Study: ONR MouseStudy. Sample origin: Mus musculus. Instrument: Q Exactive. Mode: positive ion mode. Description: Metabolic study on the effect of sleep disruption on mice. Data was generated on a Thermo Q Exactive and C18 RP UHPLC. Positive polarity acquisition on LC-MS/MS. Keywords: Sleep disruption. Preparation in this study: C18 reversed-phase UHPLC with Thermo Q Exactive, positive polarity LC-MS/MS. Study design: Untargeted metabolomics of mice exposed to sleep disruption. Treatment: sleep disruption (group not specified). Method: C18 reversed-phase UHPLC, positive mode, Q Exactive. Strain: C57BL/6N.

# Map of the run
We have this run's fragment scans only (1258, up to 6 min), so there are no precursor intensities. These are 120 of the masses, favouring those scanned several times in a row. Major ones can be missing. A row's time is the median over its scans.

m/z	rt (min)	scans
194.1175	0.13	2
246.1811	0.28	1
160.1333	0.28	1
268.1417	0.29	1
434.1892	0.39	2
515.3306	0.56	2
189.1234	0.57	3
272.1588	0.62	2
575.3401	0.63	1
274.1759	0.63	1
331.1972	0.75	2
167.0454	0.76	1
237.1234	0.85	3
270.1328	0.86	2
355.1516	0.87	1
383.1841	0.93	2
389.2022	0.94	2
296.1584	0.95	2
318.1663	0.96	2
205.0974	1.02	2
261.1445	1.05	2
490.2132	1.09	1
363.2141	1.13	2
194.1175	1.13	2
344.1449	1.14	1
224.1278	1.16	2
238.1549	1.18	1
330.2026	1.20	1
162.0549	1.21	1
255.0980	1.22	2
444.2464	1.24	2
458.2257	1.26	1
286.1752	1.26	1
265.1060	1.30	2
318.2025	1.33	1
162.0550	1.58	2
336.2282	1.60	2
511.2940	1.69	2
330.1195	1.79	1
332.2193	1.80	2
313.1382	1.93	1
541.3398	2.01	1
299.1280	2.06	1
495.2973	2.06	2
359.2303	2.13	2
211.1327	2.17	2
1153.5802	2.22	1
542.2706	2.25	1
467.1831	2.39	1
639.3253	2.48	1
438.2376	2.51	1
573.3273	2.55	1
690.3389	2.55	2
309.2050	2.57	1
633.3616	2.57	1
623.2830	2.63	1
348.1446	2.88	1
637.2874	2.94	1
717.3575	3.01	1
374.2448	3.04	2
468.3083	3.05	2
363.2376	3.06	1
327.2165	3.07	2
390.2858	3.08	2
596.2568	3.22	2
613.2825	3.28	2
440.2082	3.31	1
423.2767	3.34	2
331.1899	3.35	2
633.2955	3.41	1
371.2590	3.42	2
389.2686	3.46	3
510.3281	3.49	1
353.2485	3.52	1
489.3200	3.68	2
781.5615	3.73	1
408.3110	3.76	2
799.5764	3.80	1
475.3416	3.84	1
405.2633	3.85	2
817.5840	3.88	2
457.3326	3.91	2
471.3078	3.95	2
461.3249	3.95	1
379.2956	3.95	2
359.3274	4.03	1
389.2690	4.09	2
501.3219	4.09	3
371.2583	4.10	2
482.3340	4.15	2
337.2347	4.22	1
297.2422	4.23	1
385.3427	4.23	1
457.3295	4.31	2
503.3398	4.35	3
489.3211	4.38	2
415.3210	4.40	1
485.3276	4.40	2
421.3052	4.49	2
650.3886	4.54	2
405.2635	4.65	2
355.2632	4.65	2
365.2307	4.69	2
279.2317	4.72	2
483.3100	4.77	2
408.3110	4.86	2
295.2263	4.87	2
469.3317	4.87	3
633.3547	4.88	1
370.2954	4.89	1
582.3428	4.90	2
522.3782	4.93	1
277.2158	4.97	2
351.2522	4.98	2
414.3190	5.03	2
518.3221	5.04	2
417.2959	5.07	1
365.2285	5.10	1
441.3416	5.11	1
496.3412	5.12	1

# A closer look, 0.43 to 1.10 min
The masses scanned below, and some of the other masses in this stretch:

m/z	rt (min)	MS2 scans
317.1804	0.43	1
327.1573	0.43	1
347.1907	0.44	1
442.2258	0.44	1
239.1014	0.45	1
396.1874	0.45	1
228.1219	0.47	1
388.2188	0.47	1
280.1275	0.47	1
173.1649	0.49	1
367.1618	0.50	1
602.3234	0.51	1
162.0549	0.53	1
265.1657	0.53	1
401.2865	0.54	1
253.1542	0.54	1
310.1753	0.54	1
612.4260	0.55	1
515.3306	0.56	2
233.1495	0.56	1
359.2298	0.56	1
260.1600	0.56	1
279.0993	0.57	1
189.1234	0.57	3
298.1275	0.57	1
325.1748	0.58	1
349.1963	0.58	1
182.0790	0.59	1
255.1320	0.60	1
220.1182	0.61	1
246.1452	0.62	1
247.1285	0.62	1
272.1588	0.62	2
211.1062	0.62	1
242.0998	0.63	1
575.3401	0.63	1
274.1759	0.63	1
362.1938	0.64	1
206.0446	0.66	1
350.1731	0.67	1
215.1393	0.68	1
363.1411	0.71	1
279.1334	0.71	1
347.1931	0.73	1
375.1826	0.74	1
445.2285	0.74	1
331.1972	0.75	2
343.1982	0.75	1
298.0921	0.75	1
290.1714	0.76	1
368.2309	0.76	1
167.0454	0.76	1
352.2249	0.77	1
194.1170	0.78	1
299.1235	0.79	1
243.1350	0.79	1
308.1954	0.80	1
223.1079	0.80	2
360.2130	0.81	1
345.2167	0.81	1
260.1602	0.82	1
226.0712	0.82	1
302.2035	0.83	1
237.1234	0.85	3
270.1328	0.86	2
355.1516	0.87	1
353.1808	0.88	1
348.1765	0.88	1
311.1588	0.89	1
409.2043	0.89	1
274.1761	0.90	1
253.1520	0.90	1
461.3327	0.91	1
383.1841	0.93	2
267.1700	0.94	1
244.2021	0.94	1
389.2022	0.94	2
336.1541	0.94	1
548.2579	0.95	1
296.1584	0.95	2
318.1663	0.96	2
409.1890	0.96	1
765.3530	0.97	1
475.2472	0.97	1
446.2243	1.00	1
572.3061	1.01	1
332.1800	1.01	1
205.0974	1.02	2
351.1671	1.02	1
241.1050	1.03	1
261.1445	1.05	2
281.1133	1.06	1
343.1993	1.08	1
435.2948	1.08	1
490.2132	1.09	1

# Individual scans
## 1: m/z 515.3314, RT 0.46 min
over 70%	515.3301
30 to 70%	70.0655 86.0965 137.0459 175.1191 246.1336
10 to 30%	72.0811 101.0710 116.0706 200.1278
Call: Likely formula C22H42N8O6 ([M+H]+, ion C22H43N8O6+). Confidence 0.87. Likely class: Polypeptides. This scan alone may not settle the call.

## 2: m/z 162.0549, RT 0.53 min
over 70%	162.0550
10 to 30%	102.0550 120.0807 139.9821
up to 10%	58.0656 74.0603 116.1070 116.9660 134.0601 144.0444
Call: Neutral losses: H2O to 144.0444, CO to 134.0601. Peaks explained: 144.0444 C9H6NO+, 134.0601 C8H8NO+. Likely formula C9H7NO2 ([M+H]+, ion C9H8NO2+).

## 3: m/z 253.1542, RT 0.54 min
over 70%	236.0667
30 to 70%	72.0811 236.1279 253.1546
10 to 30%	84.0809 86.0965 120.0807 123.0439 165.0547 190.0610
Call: Neutral losses: NH3 to 236.1279. Assigned ions: 236.1279 C13H18NO3+, 72.0811 C4H10N+. Likely formula C13H20N2O3 ([M+H]+, ion C13H21N2O3+). Confidence 0.94.
Ranked candidates for C13H20N2O3 [M+H]+: NCCCCNC(Cc1ccc(O)cc1)C(=O)O 27%; N-(4-aminobutyl)-3-(3,4-dihydroxyphenyl)propanimidic acid, NCCCCNC(=O)CCc1ccc(O)c(O)c1 8%; NCCCCNC(=O)C(O)Cc1ccc(O)cc1 (in silico) 4%; other 61%

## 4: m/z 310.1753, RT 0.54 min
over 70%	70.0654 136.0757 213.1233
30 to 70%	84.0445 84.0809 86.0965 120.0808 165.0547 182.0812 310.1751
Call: Fragment formulas: 213.1233 C10H17N2O3+, 182.0812 C9H12NO3+, 165.0547 C9H9O3+, 136.0757 C8H10NO+, 120.0808 C8H10N+, 70.0654 C4H8N+. [M+H]+ of C15H23N3O4; a weak lead is Pro-Pro-Pro, O=C(O)C1CCCN1C(=O)C1CCCN1C(=O)C1CCCN1 or something close to it. Confidence 0.69. Likely class: Polypeptides.

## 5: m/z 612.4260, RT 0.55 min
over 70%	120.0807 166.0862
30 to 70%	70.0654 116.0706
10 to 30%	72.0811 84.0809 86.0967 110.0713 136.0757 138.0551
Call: Small ions: 120.0807 C8H10N+, 116.0706 C5H10NO2+, 84.0809 C5H10N+, 72.0811 C4H10N+, 70.0654 C4H8N+.

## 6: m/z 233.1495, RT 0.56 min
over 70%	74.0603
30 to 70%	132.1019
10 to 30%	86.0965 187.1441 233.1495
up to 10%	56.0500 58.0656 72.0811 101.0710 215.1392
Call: Neutral losses: CH2O2 to 187.1441. Assigned ions: 187.1441 C9H19N2O2+, 132.1019 C6H14NO2+, 86.0965 C5H12N+, 74.0603 C3H8NO+. Likely formula C10H20N2O4 ([M+H]+, ion C10H21N2O4+). Confidence 0.98. Likely class: Carboxylic acids and derivatives.

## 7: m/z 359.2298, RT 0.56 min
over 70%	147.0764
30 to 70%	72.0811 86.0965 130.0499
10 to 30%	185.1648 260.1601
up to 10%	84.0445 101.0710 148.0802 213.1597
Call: Peaks explained: 147.0764 C5H11N2O3+, 130.0499 C5H8NO3+, 86.0965 C5H12N+. Likely formula C16H30N4O5 ([M+H]+, ion C16H31N4O5+). Confidence 0.99. Likely class: Polypeptides.
Ranked candidates for C16H30N4O5 [M+H]+: Val-Leu-Gln, CC(C)CC(NC(=O)C(N)C(C)C)C(=O)NC(CCC(N)=O)C(=O)O 21%; Val-Ile-Gln, CCC(C)C(NC(=O)C(N)C(C)C)C(=O)NC(CCC(N)=O)C(=O)O 12%; other 67%

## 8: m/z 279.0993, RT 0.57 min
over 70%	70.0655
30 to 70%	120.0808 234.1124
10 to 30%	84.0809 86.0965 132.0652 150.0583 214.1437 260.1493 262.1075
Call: [M+H]+ of C10H18N2O5S; a weak lead is gamma-Glutamylmethionine, CSCCC(NC(=O)CCC(N)C(=O)O)C(=O)O or something close to it. This scan alone may not settle the call. Confidence 0.57.
Ranked candidates for C10H18N2O5S [M+H]+: gamma-Glutamylmethionine, CSCCC(NC(=O)CCC(N)C(=O)O)C(=O)O 37%; other 63%

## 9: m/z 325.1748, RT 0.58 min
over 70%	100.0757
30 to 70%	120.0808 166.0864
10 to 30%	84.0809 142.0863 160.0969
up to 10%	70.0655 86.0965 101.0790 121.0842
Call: Best ion formula, uncertain: C16H25N2O5+. The call may need more than this one scan. Confidence 0.73.

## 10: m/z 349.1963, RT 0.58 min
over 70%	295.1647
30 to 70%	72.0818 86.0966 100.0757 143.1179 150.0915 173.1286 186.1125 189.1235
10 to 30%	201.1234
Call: Neutral losses: 3 H2O to 295.1647. Fragments: 295.1647 C15H23N2O4+, 150.0915 C9H12NO+, 143.1179 C7H15N2O+, 86.0966 C5H12N+. Likely formula C15H28N2O7 ([M+H]+, ion C15H29N2O7+). Confidence 0.90. Likely class: Carboxylic acids and derivatives.

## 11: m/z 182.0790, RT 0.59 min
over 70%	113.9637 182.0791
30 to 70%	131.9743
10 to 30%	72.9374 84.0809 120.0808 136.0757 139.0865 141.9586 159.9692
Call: Small ions: 84.0809 C5H10N+.

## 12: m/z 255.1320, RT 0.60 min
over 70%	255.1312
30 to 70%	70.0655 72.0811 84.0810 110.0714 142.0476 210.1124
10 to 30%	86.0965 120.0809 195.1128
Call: Comes out with scan 6, and together they fit one molecule, C10H20N2O4, as [M+H]+ there and [M+Na]+ here. The ion is then C10H20N2NaO4+.

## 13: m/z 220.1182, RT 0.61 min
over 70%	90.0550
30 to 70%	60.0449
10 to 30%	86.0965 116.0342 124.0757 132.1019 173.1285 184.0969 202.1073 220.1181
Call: Neutral losses: H2O (water) to 202.1073, H4O2 (two waters) to 184.0969. Level 3: C9H17NO5 | [M+H]+ | pantothenic acid or isomer | CC(C)(CO)C(O)C(=O)NCCC(=O)O. Class: Organic oxygen compounds > Organooxygen compounds.

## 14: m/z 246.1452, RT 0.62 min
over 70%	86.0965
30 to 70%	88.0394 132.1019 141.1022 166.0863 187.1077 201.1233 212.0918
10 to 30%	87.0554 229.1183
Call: Neutral losses: NH3 to 229.1183, CH3NO to 201.1233. Assigned product ions: 201.1233 C9H17N2O3+, 187.1077 C8H15N2O3+, 166.0863 C9H12NO2+, 141.1022 C7H13N2O+, 132.1019 C6H14NO2+, 86.0965 C5H12N+. Likely formula C10H19N3O4 ([M+H]+, ion C10H20N3O4+). Confidence 0.99. Likely class: Carboxylic acids and derivatives.
Ranked candidates for C10H19N3O4 [M+H]+: Asn-Leu, CC(C)CC(NC(=O)C(N)CC(N)=O)C(=O)O 12%; Asparaginyl-Isoleucine, CCC(C)C(NC(=O)C(N)CC(N)=O)C(=O)O 4%; other 84%

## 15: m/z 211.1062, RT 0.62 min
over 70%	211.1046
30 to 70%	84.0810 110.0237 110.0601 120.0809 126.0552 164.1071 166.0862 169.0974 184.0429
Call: Small ions: 120.0809 C8H10N+, 110.0237 C5H4NO2+, 84.0810 C5H10N+.

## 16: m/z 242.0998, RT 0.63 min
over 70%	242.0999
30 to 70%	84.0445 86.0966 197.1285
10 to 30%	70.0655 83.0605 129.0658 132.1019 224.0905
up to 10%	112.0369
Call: Comes out with scan 13, and the two masses fit one molecule, C9H17NO5, as [M+H]+ there and [M+Na]+ here. Neutral losses: H2O to 224.0905. Assigned product ions: 224.0905 C9H15NNaO4+, 132.1019 C6H14NO2+, 86.0966 C5H12N+, 84.0445 C4H6NO+. Tentatively pantothenic acid, CC(C)(CO)C(O)C(=O)NCCC(=O)O (C9H17NO5, [M+Na]+). Confidence 0.58.
Ranked candidates for C9H17NO5 [M+Na]+: pantothenic acid, CC(C)(CO)C(O)C(=O)NCCC(=O)O 58%; other 42%

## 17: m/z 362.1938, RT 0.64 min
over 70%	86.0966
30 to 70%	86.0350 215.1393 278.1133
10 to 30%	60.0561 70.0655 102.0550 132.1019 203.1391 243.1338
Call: Fragment formulas: 278.1133 C13H16N3O4+, 215.1393 C10H19N2O3+, 86.0966 C5H12N+. Likely formula C15H27N3O7 ([M+H]+, ion C15H28N3O7+). Confidence 0.95.
Ranked candidates for C15H27N3O7 [M+H]+: Leu-Glu-Thr, CC(C)CC(N)C(=O)NC(CCC(=O)O)C(=O)NC(C(=O)O)C(C)O 9%; Ile-Glu-Thr, CCC(C)C(N)C(=O)NC(CCC(=O)O)C(=O)NC(C(=O)O)C(C)O 5%; Leu-Thr-Glu, CC(C)CC(N)C(=O)NC(C(=O)NC(CCC(=O)O)C(=O)O)C(C)O 4%; other 82%

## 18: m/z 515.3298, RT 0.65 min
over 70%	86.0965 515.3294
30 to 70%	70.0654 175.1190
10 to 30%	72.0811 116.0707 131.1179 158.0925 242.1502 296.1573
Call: Fragment formulas: 175.1190 C6H15N4O2+, 86.0965 C5H12N+, 72.0811 C4H10N+, 70.0654 C4H8N+. Best ion formula, uncertain: C22H43N8O6+. Confidence 0.71.

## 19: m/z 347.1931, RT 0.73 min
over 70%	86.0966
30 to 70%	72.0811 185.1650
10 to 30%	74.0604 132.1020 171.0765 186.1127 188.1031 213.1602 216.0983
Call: Assigned ions: 216.0983 C8H14N3O4+, 185.1650 C10H21N2O+, 86.0966 C5H12N+, 72.0811 C4H10N+. [M+H]+ of C14H26N4O6; a weak lead is Ser-Gln-Ile, CCC(C)C(NC(=O)C(CCC(N)=O)NC(=O)C(N)CO)C(=O)O or something close to it. Confidence 0.51. Likely class: Carboxylic acids and derivatives.
Ranked candidates for C14H26N4O6 [M+H]+: Ser-Gln-Ile, CCC(C)C(NC(=O)C(CCC(N)=O)NC(=O)C(N)CO)C(=O)O 12%; Gln-Ser-Ile, CCC(C)C(NC(=O)C(CO)NC(=O)C(N)CCC(N)=O)C(=O)O 5%; Ser-Gln-Leu, CC(C)CC(NC(=O)C(CCC(N)=O)NC(=O)C(N)CO)C(=O)O 4%; Gln-Ser-Leu, CC(C)CC(NC(=O)C(CO)NC(=O)C(N)CCC(N)=O)C(=O)O 3%; other 76%

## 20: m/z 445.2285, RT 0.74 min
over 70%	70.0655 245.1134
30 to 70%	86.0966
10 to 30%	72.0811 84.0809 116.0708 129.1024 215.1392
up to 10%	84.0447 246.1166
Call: Small ions: 116.0708 C5H10NO2+, 86.0966 C5H12N+, 84.0809 C5H10N+, 72.0811 C4H10N+, 70.0655 C4H8N+.

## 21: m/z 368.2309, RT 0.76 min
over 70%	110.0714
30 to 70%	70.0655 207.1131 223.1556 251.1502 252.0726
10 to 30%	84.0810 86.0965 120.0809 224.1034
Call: Peaks explained: 251.1502 C12H19N4O2+, 110.0714 C5H8N3+. [M+H]+ of C17H29N5O4; a weak lead is CC(C)CC(N)C(=O)NC(Cc1cnc[nH]1)C(=O)NC(C(=O)O)C(C)C or something close to it. Confidence 0.51.

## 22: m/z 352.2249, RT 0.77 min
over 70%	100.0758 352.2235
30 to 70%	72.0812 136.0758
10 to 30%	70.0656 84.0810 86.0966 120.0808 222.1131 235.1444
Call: Likely formula C18H29N3O4 ([M+H]+, ion C18H30N3O4+). This scan alone may not settle the call. Confidence 0.72.
Ranked candidates for C18H29N3O4 [M+H]+: CC(=O)NCCCCNCCCNC(=O)CCc1ccc(O)c(O)c1 (in silico) 11%; CC(=O)NCCCNCCCCNC(=O)CCc1ccc(O)c(O)c1 (in silico) 4%; other 85%

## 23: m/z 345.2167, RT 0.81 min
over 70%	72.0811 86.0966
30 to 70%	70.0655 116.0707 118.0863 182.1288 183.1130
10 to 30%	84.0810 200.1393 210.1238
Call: Tentative formulas, best first: C20H29N2O3+, score 0.77. Top candidate: [M+H]+ of C20H28N2O3. Under C20H29N2O3+: fragments: 86.0966 C5H12N+, 72.0811 C4H10N+.

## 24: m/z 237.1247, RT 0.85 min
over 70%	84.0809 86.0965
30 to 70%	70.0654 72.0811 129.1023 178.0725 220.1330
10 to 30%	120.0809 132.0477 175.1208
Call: Assigned product ions: 129.1023 C6H13N2O+, 120.0809 C8H10N+, 86.0965 C5H12N+, 84.0809 C5H10N+, 72.0811 C4H10N+, 70.0654 C4H8N+. Best ion formula, uncertain: C12H17N2O3+. Confidence 0.87.

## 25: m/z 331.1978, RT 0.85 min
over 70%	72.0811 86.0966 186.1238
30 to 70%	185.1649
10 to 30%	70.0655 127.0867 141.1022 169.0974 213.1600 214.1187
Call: Fragment formulas: 214.1187 C9H16N3O3+, 186.1238 C8H16N3O2+, 185.1649 C10H21N2O+, 169.0974 C8H13N2O2+, 86.0966 C5H12N+, 72.0811 C4H10N+. [M+H]+ of C14H26N4O5; a weak lead is Asn-Val-Val, CC(C)C(NC(=O)C(NC(=O)C(N)CC(N)=O)C(C)C)C(=O)O or something close to it. Confidence 0.52. Likely class: Polypeptides.
Ranked candidates for C14H26N4O5 [M+H]+: Asn-Val-Val, CC(C)C(NC(=O)C(NC(=O)C(N)CC(N)=O)C(C)C)C(=O)O 37%; other 63%

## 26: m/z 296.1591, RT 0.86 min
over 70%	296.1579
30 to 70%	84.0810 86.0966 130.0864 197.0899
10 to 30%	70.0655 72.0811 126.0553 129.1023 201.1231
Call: Fragments: 197.0899 C7H14N2NaO3+, 86.0966 C5H12N+, 84.0810 C5H10N+. Likely formula C12H23N3O4 ([M+Na]+, ion C12H23N3NaO4+). Confidence 0.73.

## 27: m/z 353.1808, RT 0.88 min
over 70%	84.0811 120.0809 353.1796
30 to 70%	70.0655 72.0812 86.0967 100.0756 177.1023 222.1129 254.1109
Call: Likely formula C14H26N4O5 ([M+Na]+, ion C14H26N4NaO5+). Another ion of the same compound would help confirm this. Confidence 0.79.

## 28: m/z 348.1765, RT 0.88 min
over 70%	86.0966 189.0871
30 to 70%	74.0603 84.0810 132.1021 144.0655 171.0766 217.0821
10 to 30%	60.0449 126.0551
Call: Peaks explained: 217.0821 C8H13N2O5+, 189.0871 C7H13N2O4+, 132.1021 C6H14NO2+, 86.0966 C5H12N+. Likely formula C14H25N3O7 ([M+H]+, ion C14H26N3O7+). Confidence 0.97.

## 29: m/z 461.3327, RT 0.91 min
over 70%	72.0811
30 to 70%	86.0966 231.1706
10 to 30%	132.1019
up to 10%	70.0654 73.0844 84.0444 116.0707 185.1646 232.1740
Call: Assigned product ions: 231.1706 C11H23N2O3+, 185.1646 C10H21N2O+, 132.1019 C6H14NO2+, 86.0966 C5H12N+, 72.0811 C4H10N+, 70.0654 C4H8N+. The ion is C22H45N4O6+. Confidence 0.98. Likely class: Carboxylic acids and derivatives.

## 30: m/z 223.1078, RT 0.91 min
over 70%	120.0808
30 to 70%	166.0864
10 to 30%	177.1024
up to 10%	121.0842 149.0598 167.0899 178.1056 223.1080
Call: Assigned ions: 177.1024 C10H13N2O+, 166.0864 C9H12NO2+, 149.0598 C9H9O2+, 120.0808 C8H10N+. Neutral formula C11H14N2O3 ([M+H]+); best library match Glycyl-L-phenylalanine, SMILES NCC(=O)NC(Cc1ccccc1)C(=O)O. Class: Organic acids and derivatives > Carboxylic acids and derivatives.

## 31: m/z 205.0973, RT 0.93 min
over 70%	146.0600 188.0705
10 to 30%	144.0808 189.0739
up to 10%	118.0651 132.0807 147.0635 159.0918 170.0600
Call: Assigned ions: 188.0705 C11H10NO2+, 159.0918 C10H11N2+, 146.0600 C9H8NO+, 144.0808 C10H10N+. C11H12N2O2, seen as [M+H]+. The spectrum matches Tryptophan, NC(Cc1c[nH]c2ccccc12)C(=O)O (MSI level 2). The isomer O=C(O)CNCc1c[nH]c2ccccc12 fits about as well. Compound class: Organoheterocyclic compounds / Indoles and derivatives.

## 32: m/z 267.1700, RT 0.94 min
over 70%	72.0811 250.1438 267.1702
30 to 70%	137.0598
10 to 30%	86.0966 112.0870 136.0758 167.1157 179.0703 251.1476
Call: Fragment formulas: 250.1438 C14H20NO3+, 179.0703 C10H11O3+, 137.0598 C8H9O2+, 136.0758 C8H10NO+, 86.0966 C5H12N+, 72.0811 C4H10N+. The ion is C14H23N2O3+. Confidence 1.00. Likely class: Phenols.

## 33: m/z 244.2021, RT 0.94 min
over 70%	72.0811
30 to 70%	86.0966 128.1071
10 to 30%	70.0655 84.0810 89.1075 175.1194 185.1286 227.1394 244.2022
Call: Assigned ions: 128.1071 C7H14NO+, 86.0966 C5H12N+, 72.0811 C4H10N+. Likely formula C12H25N3O2 ([M+H]+, ion C12H26N3O2+). Confidence 0.96. Likely class: Carboxylic acids and derivatives.
Ranked candidates for C12H25N3O2 [M+H]+: CC(=O)NC(CC(C)C)C(=O)NCCCCN (in silico) 5%; CCC(C)C(NC(C)=O)C(=O)NCCCCN (in silico) 5%; other 90%

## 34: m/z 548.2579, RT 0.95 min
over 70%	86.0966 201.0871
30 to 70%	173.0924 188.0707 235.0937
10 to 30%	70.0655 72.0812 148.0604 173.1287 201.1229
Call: Peaks explained: 201.0871 C8H13N2O4+, 188.0707 C11H10NO2+, 173.0924 C7H13N2O3+, 86.0966 C5H12N+. Likely formula C22H37N5O11 ([M+H]+, ion C22H38N5O11+). Confidence 0.96. Likely class: Polypeptides.

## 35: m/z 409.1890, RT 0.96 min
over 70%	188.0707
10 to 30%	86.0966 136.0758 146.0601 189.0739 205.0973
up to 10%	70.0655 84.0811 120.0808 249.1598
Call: Comes out with scan 31, and together they fit one molecule, C11H12N2O2, as [M+H]+ there and [2M+H]+ here. So this ion is probably C22H25N4O4+.

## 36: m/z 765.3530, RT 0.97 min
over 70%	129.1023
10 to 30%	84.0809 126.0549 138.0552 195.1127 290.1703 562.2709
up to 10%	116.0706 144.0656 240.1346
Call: Fragments: 195.1127 C10H15N2O2+, 138.0552 C7H8NO2+, 129.1023 C6H13N2O+, 84.0809 C5H10N+. Likely formula C31H52N6O16 ([M+H]+, ion C31H53N6O16+). Confidence 0.94. Likely class: Carboxylic acids and derivatives.
Ranked candidates for C31H52N6O16 [M+H]+: CC(=O)NC1C(O)OC(CO)C(O)C1OC(C)C(=O)NC(C)C(=O)NC(CCC(=O)NC(CCCCN)C(=O)NC(C)C(=O)OC(C)C(=O)O)C(=O)O (in silico) 17%; other 83%

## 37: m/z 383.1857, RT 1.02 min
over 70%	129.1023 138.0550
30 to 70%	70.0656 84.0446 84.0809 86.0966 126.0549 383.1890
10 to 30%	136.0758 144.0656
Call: Small ions: 144.0656 C6H10NO3+, 86.0966 C5H12N+, 84.0809 C5H10N+, 84.0446 C4H6NO+, 70.0656 C4H8N+.

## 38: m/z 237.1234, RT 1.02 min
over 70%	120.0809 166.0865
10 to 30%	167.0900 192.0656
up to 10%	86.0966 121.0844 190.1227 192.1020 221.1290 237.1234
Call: Assigned product ions: 192.0656 C10H10NO3+, 166.0865 C9H12NO2+, 120.0809 C8H10N+. The ion is C12H17N2O3+. Confidence 1.00. Likely class: Carboxylic acids and derivatives.
Ranked candidates for C12H16N2O3 [M+H]+: Ala-phe, CC(N)C(=O)NC(Cc1ccccc1)C(=O)O 29%; 2-(ethylcarbamoylamino)-3-phenylpropanoic acid, CCNC(=O)NC(Cc1ccccc1)C(=O)O 8%; beta-Ala-Phe, NCCC(=O)NC(Cc1ccccc1)C(=O)O 3%; other 60%

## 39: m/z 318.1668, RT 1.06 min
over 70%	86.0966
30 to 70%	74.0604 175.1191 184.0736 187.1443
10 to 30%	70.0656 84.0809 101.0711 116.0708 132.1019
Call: Small ions: 101.0711 C4H9N2O+, 86.0966 C5H12N+, 84.0809 C5H10N+, 74.0604 C3H8NO+, 70.0656 C4H8N+.

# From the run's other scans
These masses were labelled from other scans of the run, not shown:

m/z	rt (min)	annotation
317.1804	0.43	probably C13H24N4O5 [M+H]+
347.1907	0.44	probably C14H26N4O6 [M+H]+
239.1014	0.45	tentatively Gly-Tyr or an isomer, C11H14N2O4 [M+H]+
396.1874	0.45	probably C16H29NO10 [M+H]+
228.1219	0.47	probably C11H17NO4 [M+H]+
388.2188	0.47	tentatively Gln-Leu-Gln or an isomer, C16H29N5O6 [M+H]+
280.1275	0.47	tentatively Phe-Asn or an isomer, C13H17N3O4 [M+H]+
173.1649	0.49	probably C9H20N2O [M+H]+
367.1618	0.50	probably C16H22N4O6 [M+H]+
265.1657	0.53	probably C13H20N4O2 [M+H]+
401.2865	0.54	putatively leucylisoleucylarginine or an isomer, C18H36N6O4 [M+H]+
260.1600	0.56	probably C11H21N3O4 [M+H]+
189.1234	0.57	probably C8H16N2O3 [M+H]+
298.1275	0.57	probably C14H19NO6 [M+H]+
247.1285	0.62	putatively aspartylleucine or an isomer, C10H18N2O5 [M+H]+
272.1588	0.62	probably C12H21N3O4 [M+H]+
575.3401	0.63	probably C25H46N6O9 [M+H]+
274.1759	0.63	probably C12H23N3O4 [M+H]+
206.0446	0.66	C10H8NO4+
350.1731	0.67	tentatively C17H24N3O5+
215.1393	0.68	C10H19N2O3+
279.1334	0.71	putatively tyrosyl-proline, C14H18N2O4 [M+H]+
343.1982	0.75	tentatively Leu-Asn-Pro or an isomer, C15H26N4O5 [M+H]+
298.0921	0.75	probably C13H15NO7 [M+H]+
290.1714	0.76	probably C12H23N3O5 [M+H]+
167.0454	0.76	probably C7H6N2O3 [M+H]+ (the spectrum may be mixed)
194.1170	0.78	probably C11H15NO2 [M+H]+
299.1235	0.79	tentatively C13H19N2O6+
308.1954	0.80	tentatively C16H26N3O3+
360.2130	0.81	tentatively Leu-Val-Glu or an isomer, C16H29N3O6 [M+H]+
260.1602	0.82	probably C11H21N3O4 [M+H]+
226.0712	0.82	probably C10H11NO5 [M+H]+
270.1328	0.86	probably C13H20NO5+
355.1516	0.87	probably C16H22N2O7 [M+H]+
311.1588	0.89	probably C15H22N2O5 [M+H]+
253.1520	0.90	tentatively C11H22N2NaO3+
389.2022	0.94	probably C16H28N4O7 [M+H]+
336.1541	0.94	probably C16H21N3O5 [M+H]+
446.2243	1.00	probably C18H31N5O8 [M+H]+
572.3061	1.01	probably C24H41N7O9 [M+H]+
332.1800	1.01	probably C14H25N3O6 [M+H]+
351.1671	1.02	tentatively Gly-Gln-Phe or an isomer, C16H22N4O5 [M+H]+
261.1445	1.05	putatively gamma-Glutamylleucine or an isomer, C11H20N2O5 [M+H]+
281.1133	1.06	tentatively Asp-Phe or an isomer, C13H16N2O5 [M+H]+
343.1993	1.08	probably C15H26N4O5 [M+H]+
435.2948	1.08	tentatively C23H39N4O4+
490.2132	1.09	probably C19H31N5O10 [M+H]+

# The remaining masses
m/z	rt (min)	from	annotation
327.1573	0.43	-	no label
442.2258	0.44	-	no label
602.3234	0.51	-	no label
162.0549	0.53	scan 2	probably C9H7NO2 [M+H]+
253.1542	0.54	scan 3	probably C13H20N2O3 [M+H]+
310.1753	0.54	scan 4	tentatively Pro-Pro-Pro or an isomer, C15H23N3O4 [M+H]+
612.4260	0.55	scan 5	no label
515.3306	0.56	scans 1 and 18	probably C22H42N8O6 [M+H]+
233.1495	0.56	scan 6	probably C10H20N2O4 [M+H]+
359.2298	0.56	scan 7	probably C16H30N4O5 [M+H]+
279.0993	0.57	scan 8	tentatively gamma-Glutamylmethionine or an isomer, C10H18N2O5S [M+H]+
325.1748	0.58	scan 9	tentatively C16H25N2O5+
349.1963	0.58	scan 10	probably C15H28N2O7 [M+H]+
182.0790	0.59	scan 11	no label
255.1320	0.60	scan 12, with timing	probably [M+Na]+ of the molecule that gives 233.1495 (C10H20N2O4)
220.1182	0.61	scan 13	tentatively pantothenic acid or an isomer, C9H17NO5 [M+H]+
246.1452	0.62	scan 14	probably C10H19N3O4 [M+H]+
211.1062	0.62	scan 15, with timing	probably [M+Na]+ of the molecule that gives 189.1234 (C8H16N2O3)
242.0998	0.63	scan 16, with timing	probably [M+Na]+ of the molecule that gives 220.1182 (tentatively pantothenic acid or an isomer)
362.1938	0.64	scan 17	probably C15H27N3O7 [M+H]+
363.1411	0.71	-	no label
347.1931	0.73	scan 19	tentatively Ser-Gln-Ile or an isomer, C14H26N4O6 [M+H]+
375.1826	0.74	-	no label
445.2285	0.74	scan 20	no label
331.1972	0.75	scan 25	tentatively Asn-Val-Val or an isomer, C14H26N4O5 [M+H]+
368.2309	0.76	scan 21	tentatively CC(C)CC(N)C(=O)NC(Cc1cnc[nH]1)C(=O)NC(C(=O)O)C(C)C or an isomer, C17H29N5O4 [M+H]+
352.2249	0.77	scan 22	probably C18H29N3O4 [M+H]+
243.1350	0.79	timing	probably [M+H-NH3]+ of the molecule that gives 260.1602 (C11H21N3O4)
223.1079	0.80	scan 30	putatively Glycyl-L-phenylalanine, C11H14N2O3 [M+H]+
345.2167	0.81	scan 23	no label
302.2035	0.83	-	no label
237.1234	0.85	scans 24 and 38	tentatively C12H17N2O3+
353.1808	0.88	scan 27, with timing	probably C14H26N4O5 [M+Na]+, though it may just be [M+NH4]+ of the molecule that gives 336.1541 (C16H21N3O5)
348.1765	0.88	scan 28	probably C14H25N3O7 [M+H]+
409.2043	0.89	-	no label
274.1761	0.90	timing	probably [M+H]+ of the molecule that gives 296.1584 (C12H23N3O4)
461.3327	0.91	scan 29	C22H45N4O6+
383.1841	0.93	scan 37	no label
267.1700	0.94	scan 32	C14H23N2O3+
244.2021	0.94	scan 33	probably C12H25N3O2 [M+H]+
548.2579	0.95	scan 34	probably C22H37N5O11 [M+H]+
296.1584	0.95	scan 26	probably C12H23N3O4 [M+Na]+
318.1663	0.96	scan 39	no label
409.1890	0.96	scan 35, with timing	probably [2M+H]+ of the molecule that gives 205.0974 (putatively Tryptophan or an isomer)
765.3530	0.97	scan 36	probably C31H52N6O16 [M+H]+
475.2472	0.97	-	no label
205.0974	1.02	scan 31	putatively Tryptophan or an isomer, C11H12N2O2 [M+H]+
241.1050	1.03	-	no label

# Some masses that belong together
- At 0.56 min, 2 masses probably come from one molecule, C10H20N2O4: 233.1495 [M+H]+ and 255.1320 [M+Na]+.
- At 0.57 min, 2 masses probably come from one molecule, C8H16N2O3: 189.1234 [M+H]+ and 211.1062 [M+Na]+.
- At 0.61 min, 2 masses probably come from one molecule, tentatively pantothenic acid or an isomer (C9H17NO5): 220.1182 [M+H]+ and 242.0998 [M+Na]+.
- At 0.82 min, 2 masses probably come from one molecule, C11H21N3O4: 260.1602 [M+H]+ and 243.1350 [M+H-NH3]+.
- At 0.95 min, 2 masses probably come from one molecule, C12H23N3O4: 296.1584 [M+Na]+ and 274.1761 [M+H]+.
- At 1.02 min, 2 masses probably come from one molecule, putatively Tryptophan or an isomer (C11H12N2O2): 205.0974 [M+H]+ and 409.1890 [2M+H]+.